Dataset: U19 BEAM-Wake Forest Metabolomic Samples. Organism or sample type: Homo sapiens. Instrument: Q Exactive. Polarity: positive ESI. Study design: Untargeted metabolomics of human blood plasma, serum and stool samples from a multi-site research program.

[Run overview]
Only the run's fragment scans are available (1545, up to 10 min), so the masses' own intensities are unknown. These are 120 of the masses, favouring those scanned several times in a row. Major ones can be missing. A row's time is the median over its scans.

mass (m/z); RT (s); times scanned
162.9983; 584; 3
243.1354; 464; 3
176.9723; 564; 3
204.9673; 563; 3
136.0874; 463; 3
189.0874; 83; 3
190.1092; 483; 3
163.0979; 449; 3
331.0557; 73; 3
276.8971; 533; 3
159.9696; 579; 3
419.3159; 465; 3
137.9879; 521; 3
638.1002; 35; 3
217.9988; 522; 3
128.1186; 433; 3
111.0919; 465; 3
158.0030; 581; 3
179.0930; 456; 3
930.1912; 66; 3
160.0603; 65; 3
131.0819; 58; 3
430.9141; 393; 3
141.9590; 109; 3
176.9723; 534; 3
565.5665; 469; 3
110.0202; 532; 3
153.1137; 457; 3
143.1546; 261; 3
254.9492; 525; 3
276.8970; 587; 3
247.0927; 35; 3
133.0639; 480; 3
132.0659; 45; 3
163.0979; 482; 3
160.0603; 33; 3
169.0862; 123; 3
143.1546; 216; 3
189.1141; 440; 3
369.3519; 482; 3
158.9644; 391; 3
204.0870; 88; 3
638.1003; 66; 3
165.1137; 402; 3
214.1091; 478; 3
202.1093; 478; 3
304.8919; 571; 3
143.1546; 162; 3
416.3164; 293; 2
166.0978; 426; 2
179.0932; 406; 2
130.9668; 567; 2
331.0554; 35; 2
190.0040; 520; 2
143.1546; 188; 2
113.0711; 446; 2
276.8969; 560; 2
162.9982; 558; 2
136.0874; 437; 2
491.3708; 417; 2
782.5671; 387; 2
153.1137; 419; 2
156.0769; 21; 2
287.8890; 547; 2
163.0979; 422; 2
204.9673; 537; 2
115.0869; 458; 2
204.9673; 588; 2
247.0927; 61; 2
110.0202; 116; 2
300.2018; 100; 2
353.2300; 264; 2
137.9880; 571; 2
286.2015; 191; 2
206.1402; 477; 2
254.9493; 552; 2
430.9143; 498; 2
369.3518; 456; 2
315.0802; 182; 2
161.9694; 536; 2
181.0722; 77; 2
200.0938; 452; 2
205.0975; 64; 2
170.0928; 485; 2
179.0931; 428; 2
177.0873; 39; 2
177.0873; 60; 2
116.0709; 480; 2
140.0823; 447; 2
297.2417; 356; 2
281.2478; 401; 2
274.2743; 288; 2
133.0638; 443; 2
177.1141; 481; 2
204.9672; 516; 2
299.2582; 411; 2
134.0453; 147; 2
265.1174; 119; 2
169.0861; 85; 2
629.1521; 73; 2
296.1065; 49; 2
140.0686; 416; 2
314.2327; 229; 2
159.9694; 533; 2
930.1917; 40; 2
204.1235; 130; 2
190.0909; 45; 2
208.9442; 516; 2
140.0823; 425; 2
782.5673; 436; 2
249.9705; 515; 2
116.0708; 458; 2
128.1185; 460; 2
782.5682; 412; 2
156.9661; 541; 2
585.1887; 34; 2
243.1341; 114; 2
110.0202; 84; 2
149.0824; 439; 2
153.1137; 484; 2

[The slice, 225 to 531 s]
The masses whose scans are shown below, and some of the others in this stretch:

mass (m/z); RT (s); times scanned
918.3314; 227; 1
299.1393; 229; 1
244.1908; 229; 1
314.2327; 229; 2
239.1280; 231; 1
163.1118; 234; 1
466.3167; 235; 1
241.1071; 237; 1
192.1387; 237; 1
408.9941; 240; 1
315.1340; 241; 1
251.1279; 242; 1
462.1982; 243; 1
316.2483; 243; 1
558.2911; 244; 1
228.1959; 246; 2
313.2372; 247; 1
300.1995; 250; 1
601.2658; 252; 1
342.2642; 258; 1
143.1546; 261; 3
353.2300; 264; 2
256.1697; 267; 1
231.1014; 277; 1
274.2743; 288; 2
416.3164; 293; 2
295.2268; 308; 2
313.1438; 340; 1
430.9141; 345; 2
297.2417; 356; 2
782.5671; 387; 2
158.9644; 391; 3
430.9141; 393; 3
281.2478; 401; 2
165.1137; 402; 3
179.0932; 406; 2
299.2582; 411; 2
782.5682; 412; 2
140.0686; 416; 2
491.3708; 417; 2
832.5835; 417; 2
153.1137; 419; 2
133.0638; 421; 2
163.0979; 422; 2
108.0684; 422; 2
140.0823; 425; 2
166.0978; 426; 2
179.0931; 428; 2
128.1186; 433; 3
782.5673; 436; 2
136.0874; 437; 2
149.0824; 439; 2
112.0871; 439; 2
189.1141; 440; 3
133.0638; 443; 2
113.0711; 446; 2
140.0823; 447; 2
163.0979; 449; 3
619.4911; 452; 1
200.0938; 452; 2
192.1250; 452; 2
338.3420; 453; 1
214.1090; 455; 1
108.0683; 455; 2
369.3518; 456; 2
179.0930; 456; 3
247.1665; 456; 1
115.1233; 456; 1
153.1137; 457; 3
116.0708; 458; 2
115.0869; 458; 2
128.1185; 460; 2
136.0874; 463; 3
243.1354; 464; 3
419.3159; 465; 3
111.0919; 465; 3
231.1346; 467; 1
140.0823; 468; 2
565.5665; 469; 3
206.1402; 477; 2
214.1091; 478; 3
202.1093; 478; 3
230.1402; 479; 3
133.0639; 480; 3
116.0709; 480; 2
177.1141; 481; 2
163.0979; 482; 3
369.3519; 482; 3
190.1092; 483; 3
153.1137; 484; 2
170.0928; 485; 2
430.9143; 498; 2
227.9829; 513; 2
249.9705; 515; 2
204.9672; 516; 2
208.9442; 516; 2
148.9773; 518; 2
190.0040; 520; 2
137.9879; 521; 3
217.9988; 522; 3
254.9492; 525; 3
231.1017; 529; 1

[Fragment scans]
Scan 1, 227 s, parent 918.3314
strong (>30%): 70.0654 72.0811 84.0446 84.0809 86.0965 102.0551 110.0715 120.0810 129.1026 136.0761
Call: Low-mass fragments fit 136.0761 C8H10NO+, 129.1026 C6H13N2O+, 120.0810 C8H10N+, 110.0715 C5H8N3+, 102.0551 C4H8NO2+, 86.0965 C5H12N+, 84.0809 C5H10N+, 84.0446 C4H6NO+, 72.0811 C4H10N+, 70.0654 C4H8N+. No formula scored well. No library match.

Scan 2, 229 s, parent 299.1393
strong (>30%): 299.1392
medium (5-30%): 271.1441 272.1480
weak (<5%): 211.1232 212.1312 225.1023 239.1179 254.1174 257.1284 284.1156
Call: C17H19N2O3+; most likely C17H18N2O3 as [M+H]+. No structure assigned. Confidence 0.87.
Peak assignments:
m/z 211.1232 C14H15N2+
m/z 212.1312 C14H16N2+•
m/z 225.1023 C14H13N2O+
m/z 239.1179 C15H15N2O+
m/z 254.1174 C16H16NO2+
m/z 257.1284 C15H17N2O2+
m/z 271.1441 C16H19N2O2+
m/z 284.1156 C16H16N2O3+•
m/z 299.1392 C17H19N2O3+ precursor

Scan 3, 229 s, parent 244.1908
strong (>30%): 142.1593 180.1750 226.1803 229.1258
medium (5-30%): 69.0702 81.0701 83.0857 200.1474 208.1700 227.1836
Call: C13H26NO3+; most likely C13H25NO3 as [M+H]+. No structure assigned. Confidence 0.93. Likely class: Fatty Acyls.
Structure candidates for C13H25NO3 [M+H]+, most likely first:
13-amino-13-oxotridecanoic acid, NC(=O)CCCCCCCCCCCC(=O)O (in silico) 0.21
something else 0.79
Peak assignments:
m/z 69.0702 C5H9+
m/z 81.0701 C6H9+
m/z 83.0857 C6H11+
m/z 142.1593 C9H20N+
m/z 180.1750 C12H22N+
m/z 208.1700 C13H22NO+
m/z 226.1803 C13H24NO2+

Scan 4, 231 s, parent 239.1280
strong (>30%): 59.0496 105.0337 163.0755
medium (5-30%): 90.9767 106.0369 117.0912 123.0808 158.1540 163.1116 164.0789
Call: C13H19O4+; most likely C13H18O4 as [M+H]+. No structure assigned. Confidence 0.95. Likely class: Benzene and substituted derivatives.
Structure candidates for C13H18O4 [M+H]+, most likely first:
1-(2-hydroxypropoxy)propan-2-yl benzoate, CC(O)COCC(C)OC(=O)c1ccccc1 0.10
something else 0.90
Peak assignments:
m/z 59.0496 C3H7O+
m/z 105.0337 C7H5O+
m/z 117.0912 C6H13O2+
m/z 123.0808 C8H11O+
m/z 163.0755 C10H11O2+
m/z 163.1116 C11H15O+

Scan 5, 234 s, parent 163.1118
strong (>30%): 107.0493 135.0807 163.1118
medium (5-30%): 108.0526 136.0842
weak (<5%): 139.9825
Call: Ion formula C11H15O+; adduct and structure open. Confidence 1.00.
Structure candidates for C11H16O2 [M+H-H2O]+, most likely first:
1-(4-ethoxyphenyl)propan-1-ol, CCOc1ccc(C(O)CC)cc1 0.18
something else 0.82
Peak assignments:
m/z 107.0493 C7H7O+
m/z 135.0807 C9H11O+
m/z 163.1118 C11H15O+ precursor

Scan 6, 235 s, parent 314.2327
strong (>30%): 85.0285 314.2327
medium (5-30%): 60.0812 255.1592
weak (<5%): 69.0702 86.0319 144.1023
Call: Fragments are those of a acylcarnitine. Mass fits CAR 10:1, C17H31NO4, as [M+H]+.
Peak assignments:
m/z 60.0812 C3H10N+
m/z 85.0285 C4H5O2+
m/z 255.1592 C14H23O4+
m/z 314.2327 C17H32NO4+ precursor

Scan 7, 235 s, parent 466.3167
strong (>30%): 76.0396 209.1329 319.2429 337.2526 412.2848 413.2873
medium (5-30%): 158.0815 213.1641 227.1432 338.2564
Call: C26H43NO6, [M+H]+: glycocholic acid or an isomer (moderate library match). CC(CCC(O)=NCC(=O)O)C1CCC2C3C(O)CC4CC(O)CCC4(C)C3CC(O)C12C. Class: Steroids and steroid derivatives.
Peak assignments:
m/z 76.0396 C2H6NO2+
m/z 158.0815 C7H12NO3+
m/z 209.1329 C16H17+
m/z 213.1641 C16H21+
m/z 227.1432 C16H19O+
m/z 319.2429 C24H31+
m/z 337.2526 C24H33O+
m/z 412.2848 C26H38NO3+

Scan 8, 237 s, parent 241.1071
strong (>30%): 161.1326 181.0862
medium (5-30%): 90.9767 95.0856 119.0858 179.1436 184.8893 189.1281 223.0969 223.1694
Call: Ion formula C12H17O5+; adduct and structure open. Confidence 0.98.
Peak assignments:
m/z 95.0856 C7H11+
m/z 119.0858 C9H11+
m/z 181.0862 C10H13O3+
m/z 223.0969 C12H15O4+

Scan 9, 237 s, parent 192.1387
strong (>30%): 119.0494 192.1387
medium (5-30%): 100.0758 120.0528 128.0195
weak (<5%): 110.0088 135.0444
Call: Ion formula C12H18NO+; adduct and structure open. Confidence 1.00. Likely class: Benzene and substituted derivatives.
Peak assignments:
m/z 100.0758 C5H10NO+
m/z 119.0494 C8H7O+
m/z 192.1387 C12H18NO+ precursor

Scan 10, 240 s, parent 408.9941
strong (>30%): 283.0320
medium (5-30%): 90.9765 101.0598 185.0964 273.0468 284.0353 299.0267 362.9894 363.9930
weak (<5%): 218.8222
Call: Mass differences fit CH2O2 to 362.9894. Low-mass fragments fit 101.0598 C5H9O2+. No formula scored well. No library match.

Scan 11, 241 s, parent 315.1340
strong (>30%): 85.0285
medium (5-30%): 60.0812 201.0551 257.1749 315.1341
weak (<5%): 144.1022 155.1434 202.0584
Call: Ion formula C17H19N2O4+; adduct and structure open. Confidence 0.98.
Peak assignments:
m/z 60.0812 C3H10N+
m/z 85.0285 C4H5O2+
m/z 201.0551 C12H9O3+
m/z 315.1341 C17H19N2O4+ precursor

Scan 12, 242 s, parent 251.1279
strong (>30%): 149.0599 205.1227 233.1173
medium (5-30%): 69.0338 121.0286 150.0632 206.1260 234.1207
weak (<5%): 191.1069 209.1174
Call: Ion formula C14H19O4+; adduct and structure open. Confidence 1.00. Likely class: Organooxygen compounds.
Peak assignments:
m/z 69.0338 C4H5O+
m/z 121.0286 C7H5O2+
m/z 149.0599 C9H9O2+
m/z 191.1069 C12H15O2+
m/z 205.1227 C13H17O2+
m/z 209.1174 C12H17O3+
m/z 233.1173 C14H17O3+

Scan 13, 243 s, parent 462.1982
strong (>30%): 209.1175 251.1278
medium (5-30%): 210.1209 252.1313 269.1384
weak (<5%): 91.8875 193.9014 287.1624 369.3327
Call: C20H32NO11+; most likely C20H28O11 as [M+NH4]+. No structure assigned. Confidence 0.99.
Peak assignments:
m/z 209.1175 C12H17O3+
m/z 251.1278 C14H19O4+
m/z 269.1384 C14H21O5+

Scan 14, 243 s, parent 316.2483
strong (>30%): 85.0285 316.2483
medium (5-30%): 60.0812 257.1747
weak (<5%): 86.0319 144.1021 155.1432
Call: Lipid CAR 10:0 (C17H33NO4, [M+H]+), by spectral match. Compound class: acylcarnitine.
Peak assignments:
m/z 60.0812 C3H10N+
m/z 85.0285 C4H5O2+
m/z 144.1021 C7H14NO2+
m/z 155.1432 C10H19O+
m/z 257.1747 C14H25O4+
m/z 316.2483 C17H34NO4+ precursor

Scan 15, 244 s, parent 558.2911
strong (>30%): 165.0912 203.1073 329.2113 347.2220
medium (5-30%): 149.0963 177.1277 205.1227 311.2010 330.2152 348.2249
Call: C27H44NO11+; most likely C27H40O11 as [M+NH4]+. No structure assigned. Confidence 0.98.
Peak assignments:
m/z 149.0963 C10H13O+
m/z 165.0912 C10H13O2+
m/z 177.1277 C12H17O+
m/z 203.1073 C13H15O2+
m/z 205.1227 C13H17O2+
m/z 329.2113 C21H29O3+
m/z 347.2220 C21H31O4+

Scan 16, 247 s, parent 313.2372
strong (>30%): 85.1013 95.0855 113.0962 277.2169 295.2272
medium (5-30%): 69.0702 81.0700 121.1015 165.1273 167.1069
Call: Ion formula C18H33O4+; adduct and structure open. Confidence 0.99.
Structure candidates for C18H32O4 [M+H]+, most likely first:
10,12-dioxooctadecanoic acid, CCCCCCC(=O)CC(=O)CCCCCCCCC(=O)O 0.13
something else 0.87
Peak assignments:
m/z 69.0702 C5H9+
m/z 81.0700 C6H9+
m/z 85.1013 C6H13+
m/z 95.0855 C7H11+
m/z 113.0962 C7H13O+
m/z 121.1015 C9H13+
m/z 165.1273 C11H17O+
m/z 167.1069 C10H15O2+
m/z 277.2169 C18H29O2+
m/z 295.2272 C18H31O3+

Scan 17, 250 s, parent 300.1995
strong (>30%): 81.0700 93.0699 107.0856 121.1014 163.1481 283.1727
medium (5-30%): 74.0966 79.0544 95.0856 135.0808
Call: Ion formula C16H30NO2S+; adduct and structure open. Confidence 0.93.
Peak assignments:
m/z 74.0966 C4H12N+
m/z 79.0544 C6H7+
m/z 81.0700 C6H9+
m/z 93.0699 C7H9+
m/z 95.0856 C7H11+
m/z 107.0856 C8H11+
m/z 121.1014 C9H13+
m/z 135.0808 C9H11O+
m/z 163.1481 C12H19+
m/z 283.1727 C16H27O2S+

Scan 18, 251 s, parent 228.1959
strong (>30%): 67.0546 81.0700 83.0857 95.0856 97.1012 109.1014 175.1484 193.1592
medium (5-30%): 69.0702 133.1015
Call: Ion formula C13H26NO2+; adduct and structure open. Confidence 1.00. Likely class: Fatty Acyls.
Peak assignments:
m/z 67.0546 C5H7+
m/z 69.0702 C5H9+
m/z 81.0700 C6H9+
m/z 83.0857 C6H11+
m/z 95.0856 C7H11+
m/z 97.1012 C7H13+
m/z 109.1014 C8H13+
m/z 133.1015 C10H13+
m/z 175.1484 C13H19+
m/z 193.1592 C13H21O+

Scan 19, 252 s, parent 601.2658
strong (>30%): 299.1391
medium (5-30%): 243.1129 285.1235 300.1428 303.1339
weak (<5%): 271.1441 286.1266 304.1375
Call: Ion formula C33H37N4O7+; adduct and structure open. Confidence 0.95. Likely class: Tetrapyrroles and derivatives.
Peak assignments:
m/z 243.1129 C14H15N2O2+
m/z 285.1235 C16H17N2O3+
m/z 299.1391 C17H19N2O3+
m/z 303.1339 C16H19N2O4+

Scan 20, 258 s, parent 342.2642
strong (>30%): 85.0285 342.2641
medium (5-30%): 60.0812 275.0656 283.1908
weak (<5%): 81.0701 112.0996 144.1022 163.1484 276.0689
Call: Lipid: CAR 12:1 (C19H35NO4, [M+H]+). The chain is known only by its carbons and double bonds.
Peak assignments:
m/z 60.0812 C3H10N+
m/z 85.0285 C4H5O2+
m/z 144.1022 C7H14NO2+
m/z 163.1484 C12H19+
m/z 283.1908 C16H27O4+
m/z 342.2641 C19H36NO4+ precursor

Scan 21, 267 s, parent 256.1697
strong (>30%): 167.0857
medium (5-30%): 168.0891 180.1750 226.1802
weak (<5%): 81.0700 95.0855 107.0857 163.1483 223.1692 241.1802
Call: Ion formula C17H22NO+; adduct and structure open. Confidence 1.00. Likely class: Benzene and substituted derivatives.
Peak assignments:
m/z 163.1483 C12H19+
m/z 167.0857 C13H11+

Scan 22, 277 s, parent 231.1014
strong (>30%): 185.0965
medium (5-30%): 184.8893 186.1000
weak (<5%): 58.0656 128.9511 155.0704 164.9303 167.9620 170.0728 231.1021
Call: Best ion formula, uncertain: C14H15O3+. Possibly formed in the source. Confidence 0.70.
Peak assignments:
m/z 185.0965 C13H13O+
m/z 231.1021 C14H15O3+ precursor

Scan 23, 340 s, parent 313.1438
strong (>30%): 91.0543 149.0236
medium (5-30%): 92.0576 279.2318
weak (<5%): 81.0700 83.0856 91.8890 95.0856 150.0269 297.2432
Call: [M+H]+ of C19H20O4: Benzyl butyl phthalate, CCCCOC(=O)c1ccccc1C(=O)OCc1ccccc1, or an isomer much like it. Confidence 0.91. Likely class: Benzene and substituted derivatives.
Peak assignments:
m/z 91.0543 C7H7+
m/z 95.0856 C7H11+
m/z 149.0236 C8H5O3+

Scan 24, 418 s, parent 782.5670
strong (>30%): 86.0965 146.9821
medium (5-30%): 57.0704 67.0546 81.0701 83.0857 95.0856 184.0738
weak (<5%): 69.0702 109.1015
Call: Lipid PC 34:1 (C42H82NO8P, [M+Na]+); chains and positions are not fixed. Confidence 0.93.
Peak assignments:
m/z 57.0704 C4H9+
m/z 67.0546 C5H7+
m/z 69.0702 C5H9+
m/z 81.0701 C6H9+
m/z 83.0857 C6H11+
m/z 86.0965 C5H12N+
m/z 95.0856 C7H11+
m/z 109.1015 C8H13+
m/z 146.9821 C2H5NaO4P+

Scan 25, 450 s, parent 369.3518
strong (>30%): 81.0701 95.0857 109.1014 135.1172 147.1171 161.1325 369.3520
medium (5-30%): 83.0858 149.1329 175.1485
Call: Ion formula C27H45+; adduct and structure open. Confidence 1.00. Likely class: Steroids and steroid derivatives.
Peak assignments:
m/z 81.0701 C6H9+
m/z 83.0858 C6H11+
m/z 95.0857 C7H11+
m/z 109.1014 C8H13+
m/z 135.1172 C10H15+
m/z 147.1171 C11H15+
m/z 149.1329 C11H17+
m/z 161.1325 C12H17+
m/z 175.1485 C13H19+
m/z 369.3520 C27H45+ precursor

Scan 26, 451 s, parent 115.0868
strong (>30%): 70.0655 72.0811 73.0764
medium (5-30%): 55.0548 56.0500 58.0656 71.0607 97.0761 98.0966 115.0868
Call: C5H11N2O+; most likely C5H10N2O as [M+H]+. No structure assigned. Confidence 0.90.
Peak assignments:
m/z 55.0548 C4H7+
m/z 56.0500 C3H6N+
m/z 58.0656 C3H8N+
m/z 70.0655 C4H8N+
m/z 71.0607 C3H7N2+
m/z 72.0811 C4H10N+
m/z 73.0764 C3H9N2+
m/z 97.0761 C5H9N2+
m/z 115.0868 C5H11N2O+ precursor

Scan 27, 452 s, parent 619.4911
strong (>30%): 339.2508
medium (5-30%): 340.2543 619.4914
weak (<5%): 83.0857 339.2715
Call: Ion formula C36H68NaO6+; adduct and structure open. This ion alone may not settle the call. Confidence 0.97.
Peak assignments:
m/z 339.2508 C18H36NaO4+
m/z 619.4914 C36H68NaO6+ precursor

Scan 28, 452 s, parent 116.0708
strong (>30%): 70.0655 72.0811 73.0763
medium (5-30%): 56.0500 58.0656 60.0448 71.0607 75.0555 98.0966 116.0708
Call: Ion formula C5H10NO2+; adduct and structure open. Possibly formed in the source. Confidence 1.00.
Peak assignments:
m/z 56.0500 C3H6N+
m/z 58.0656 C3H8N+
m/z 60.0448 C2H6NO+
m/z 70.0655 C4H8N+
m/z 72.0811 C4H10N+
m/z 116.0708 C5H10NO2+ precursor

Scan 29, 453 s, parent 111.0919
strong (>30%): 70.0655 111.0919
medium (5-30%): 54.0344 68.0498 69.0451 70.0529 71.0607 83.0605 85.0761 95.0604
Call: Ion formula C6H11N2+; adduct and structure open. Confidence 1.00.
Peak assignments:
m/z 54.0344 C3H4N+
m/z 68.0498 C4H6N+
m/z 69.0451 C3H5N2+
m/z 70.0655 C4H8N+
m/z 71.0607 C3H7N2+
m/z 83.0605 C4H7N2+
m/z 85.0761 C4H9N2+
m/z 95.0604 C5H7N2+
m/z 111.0919 C6H11N2+ precursor

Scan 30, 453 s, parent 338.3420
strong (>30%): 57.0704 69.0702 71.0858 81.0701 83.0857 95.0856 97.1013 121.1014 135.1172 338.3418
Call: C22H43NO, seen as [M+H]+: FA 22:1 amide. Belongs to fatty acid amide.
Peak assignments:
m/z 57.0704 C4H9+
m/z 69.0702 C5H9+
m/z 71.0858 C5H11+
m/z 81.0701 C6H9+
m/z 83.0857 C6H11+
m/z 95.0856 C7H11+
m/z 97.1013 C7H13+
m/z 121.1014 C9H13+
m/z 135.1172 C10H15+
m/z 338.3418 C22H44NO+ precursor

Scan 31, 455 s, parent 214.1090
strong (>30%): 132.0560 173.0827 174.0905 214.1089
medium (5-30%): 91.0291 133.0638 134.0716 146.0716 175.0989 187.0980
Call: Ion formula C11H12N5+; adduct and structure open. Confidence 0.96.
Peak assignments:
m/z 91.0291 C5H3N2+
m/z 132.0560 C7H6N3+
m/z 133.0638 C7H7N3+•
m/z 134.0716 C7H8N3+
m/z 146.0716 C8H8N3+
m/z 173.0827 C9H9N4+
m/z 174.0905 C9H10N4+•
m/z 175.0989 C9H11N4+
m/z 187.0980 C10H11N4+
m/z 214.1089 C11H12N5+ precursor

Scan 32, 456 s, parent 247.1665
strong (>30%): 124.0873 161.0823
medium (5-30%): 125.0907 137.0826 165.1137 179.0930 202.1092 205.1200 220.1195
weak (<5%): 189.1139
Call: Ion formula C12H19N6+; adduct and structure open. Confidence 0.97.
Peak assignments:
m/z 124.0873 C6H10N3+
m/z 137.0826 C6H9N4+
m/z 161.0823 C8H9N4+
m/z 165.1137 C8H13N4+
m/z 189.1139 C10H13N4+
m/z 202.1092 C10H12N5+
m/z 205.1200 C9H13N6+

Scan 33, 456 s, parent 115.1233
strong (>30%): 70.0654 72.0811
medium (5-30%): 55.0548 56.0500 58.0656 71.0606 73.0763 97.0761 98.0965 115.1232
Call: C6H15N2+; most likely C6H14N2 as [M+H]+. No structure assigned. Confidence 0.94.
Peak assignments:
m/z 55.0548 C4H7+
m/z 56.0500 C3H6N+
m/z 58.0656 C3H8N+
m/z 70.0654 C4H8N+
m/z 71.0606 C3H7N2+
m/z 72.0811 C4H10N+
m/z 73.0763 C3H9N2+
m/z 98.0965 C6H12N+
m/z 115.1232 C6H15N2+ precursor

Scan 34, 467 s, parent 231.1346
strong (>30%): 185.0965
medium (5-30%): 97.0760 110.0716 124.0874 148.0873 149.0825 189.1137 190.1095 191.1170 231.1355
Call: Low-mass fragments fit 149.0825 C7H9N4+, 148.0873 C8H10N3+, 124.0874 C6H10N3+, 110.0716 C5H8N3+, 97.0760 C5H9N2+. No formula scored well. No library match.

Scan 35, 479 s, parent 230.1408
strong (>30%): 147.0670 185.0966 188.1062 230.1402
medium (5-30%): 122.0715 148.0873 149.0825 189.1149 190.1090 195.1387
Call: Best ion formula, uncertain: C12H16N5+. This scan alone may not settle the call. Confidence 0.67.
Peak assignments:
m/z 122.0715 C6H8N3+
m/z 147.0670 C7H7N4+
m/z 148.0873 C8H10N3+
m/z 149.0825 C7H9N4+
m/z 188.1062 C10H12N4+•
m/z 190.1090 C9H12N5+
m/z 230.1402 C12H16N5+ precursor

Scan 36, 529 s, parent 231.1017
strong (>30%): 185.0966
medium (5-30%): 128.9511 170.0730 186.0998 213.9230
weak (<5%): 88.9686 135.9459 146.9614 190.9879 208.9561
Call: C14H15O3+; most likely C14H14O3 as [M+H]+. No structure assigned. This spectrum alone may not be enough to confirm it. Confidence 0.70.
Peak assignments:
m/z 185.0966 C13H13O+

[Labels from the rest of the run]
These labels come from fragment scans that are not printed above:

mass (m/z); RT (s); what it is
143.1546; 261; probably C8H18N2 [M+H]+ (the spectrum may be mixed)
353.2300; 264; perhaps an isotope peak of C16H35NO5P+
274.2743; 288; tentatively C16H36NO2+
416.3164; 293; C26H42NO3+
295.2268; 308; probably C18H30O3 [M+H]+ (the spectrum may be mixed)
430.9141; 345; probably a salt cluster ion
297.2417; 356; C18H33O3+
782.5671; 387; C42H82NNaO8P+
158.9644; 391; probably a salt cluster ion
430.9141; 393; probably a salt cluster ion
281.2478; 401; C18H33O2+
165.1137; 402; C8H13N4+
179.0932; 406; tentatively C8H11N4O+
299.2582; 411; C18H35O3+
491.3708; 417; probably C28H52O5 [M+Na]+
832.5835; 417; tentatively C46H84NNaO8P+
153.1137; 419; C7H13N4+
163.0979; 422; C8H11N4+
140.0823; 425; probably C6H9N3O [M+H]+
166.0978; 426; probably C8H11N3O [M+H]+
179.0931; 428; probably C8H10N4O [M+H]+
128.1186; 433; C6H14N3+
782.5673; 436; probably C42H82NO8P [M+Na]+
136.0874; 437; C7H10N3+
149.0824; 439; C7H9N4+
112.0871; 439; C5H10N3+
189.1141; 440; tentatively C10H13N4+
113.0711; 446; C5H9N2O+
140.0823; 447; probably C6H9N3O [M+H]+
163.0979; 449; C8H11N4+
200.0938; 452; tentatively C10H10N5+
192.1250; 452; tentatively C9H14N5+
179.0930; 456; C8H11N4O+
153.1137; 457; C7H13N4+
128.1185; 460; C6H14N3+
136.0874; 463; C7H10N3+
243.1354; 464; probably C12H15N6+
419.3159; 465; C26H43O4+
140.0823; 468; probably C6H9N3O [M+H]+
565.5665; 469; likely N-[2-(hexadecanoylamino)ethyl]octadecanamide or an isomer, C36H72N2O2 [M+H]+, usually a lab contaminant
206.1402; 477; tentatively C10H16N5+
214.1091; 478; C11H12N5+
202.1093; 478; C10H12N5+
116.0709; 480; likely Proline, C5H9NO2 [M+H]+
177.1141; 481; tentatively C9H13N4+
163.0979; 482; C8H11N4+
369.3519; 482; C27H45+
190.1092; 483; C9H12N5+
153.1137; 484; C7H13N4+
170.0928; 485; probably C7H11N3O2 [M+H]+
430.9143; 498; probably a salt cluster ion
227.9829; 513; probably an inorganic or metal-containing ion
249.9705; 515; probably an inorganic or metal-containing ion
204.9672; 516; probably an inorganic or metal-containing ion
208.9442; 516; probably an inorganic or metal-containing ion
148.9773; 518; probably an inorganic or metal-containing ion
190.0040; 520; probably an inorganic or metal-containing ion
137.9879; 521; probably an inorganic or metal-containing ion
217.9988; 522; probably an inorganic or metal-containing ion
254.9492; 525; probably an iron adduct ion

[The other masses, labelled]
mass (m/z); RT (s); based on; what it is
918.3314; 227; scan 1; unknown
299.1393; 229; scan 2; probably C17H18N2O3 [M+H]+
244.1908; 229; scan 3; probably C13H25NO3 [M+H]+
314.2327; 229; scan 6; CAR 10:1, C17H31NO4 [M+H]+
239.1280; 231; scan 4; probably C13H18O4 [M+H]+
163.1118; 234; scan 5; C11H15O+
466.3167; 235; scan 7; tentatively glycocholic acid or an isomer, C26H43NO6 [M+H]+
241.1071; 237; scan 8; C12H17O5+
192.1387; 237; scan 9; C12H18NO+
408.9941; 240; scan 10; unknown
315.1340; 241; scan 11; C17H19N2O4+
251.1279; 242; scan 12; C14H19O4+
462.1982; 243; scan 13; probably C20H28O11 [M+NH4]+
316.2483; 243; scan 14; putatively CAR 10:0, C17H33NO4 [M+H]+
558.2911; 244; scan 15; probably C27H40O11 [M+NH4]+
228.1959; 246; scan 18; C13H26NO2+
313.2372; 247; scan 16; C18H33O4+
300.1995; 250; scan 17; C16H30NO2S+
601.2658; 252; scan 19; C33H37N4O7+
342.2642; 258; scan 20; CAR 12:1, C19H35NO4 [M+H]+
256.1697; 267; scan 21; C17H22NO+
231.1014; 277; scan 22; tentatively C14H15O3+
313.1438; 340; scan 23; Benzyl butyl phthalate or an isomer, C19H20O4 [M+H]+, usually a lab contaminant
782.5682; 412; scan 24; PC 34:1, C42H82NO8P [M+Na]+
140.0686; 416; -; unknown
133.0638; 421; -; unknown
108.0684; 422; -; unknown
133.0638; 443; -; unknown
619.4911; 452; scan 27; probably C36H68NaO6+
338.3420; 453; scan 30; putatively FA 22:1 amide, C22H43NO [M+H]+, usually a lab contaminant
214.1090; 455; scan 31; C11H12N5+
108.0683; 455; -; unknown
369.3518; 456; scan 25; C27H45+
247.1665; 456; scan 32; C12H19N6+
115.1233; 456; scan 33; probably C6H14N2 [M+H]+
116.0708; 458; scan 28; C5H10NO2+
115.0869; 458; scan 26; probably C5H10N2O [M+H]+
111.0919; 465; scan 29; C6H11N2+
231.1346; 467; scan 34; unknown
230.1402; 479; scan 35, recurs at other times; tentatively C12H16N5+ (perhaps background, or a peak's tail)
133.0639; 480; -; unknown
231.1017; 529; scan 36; probably C14H14O3 [M+H]+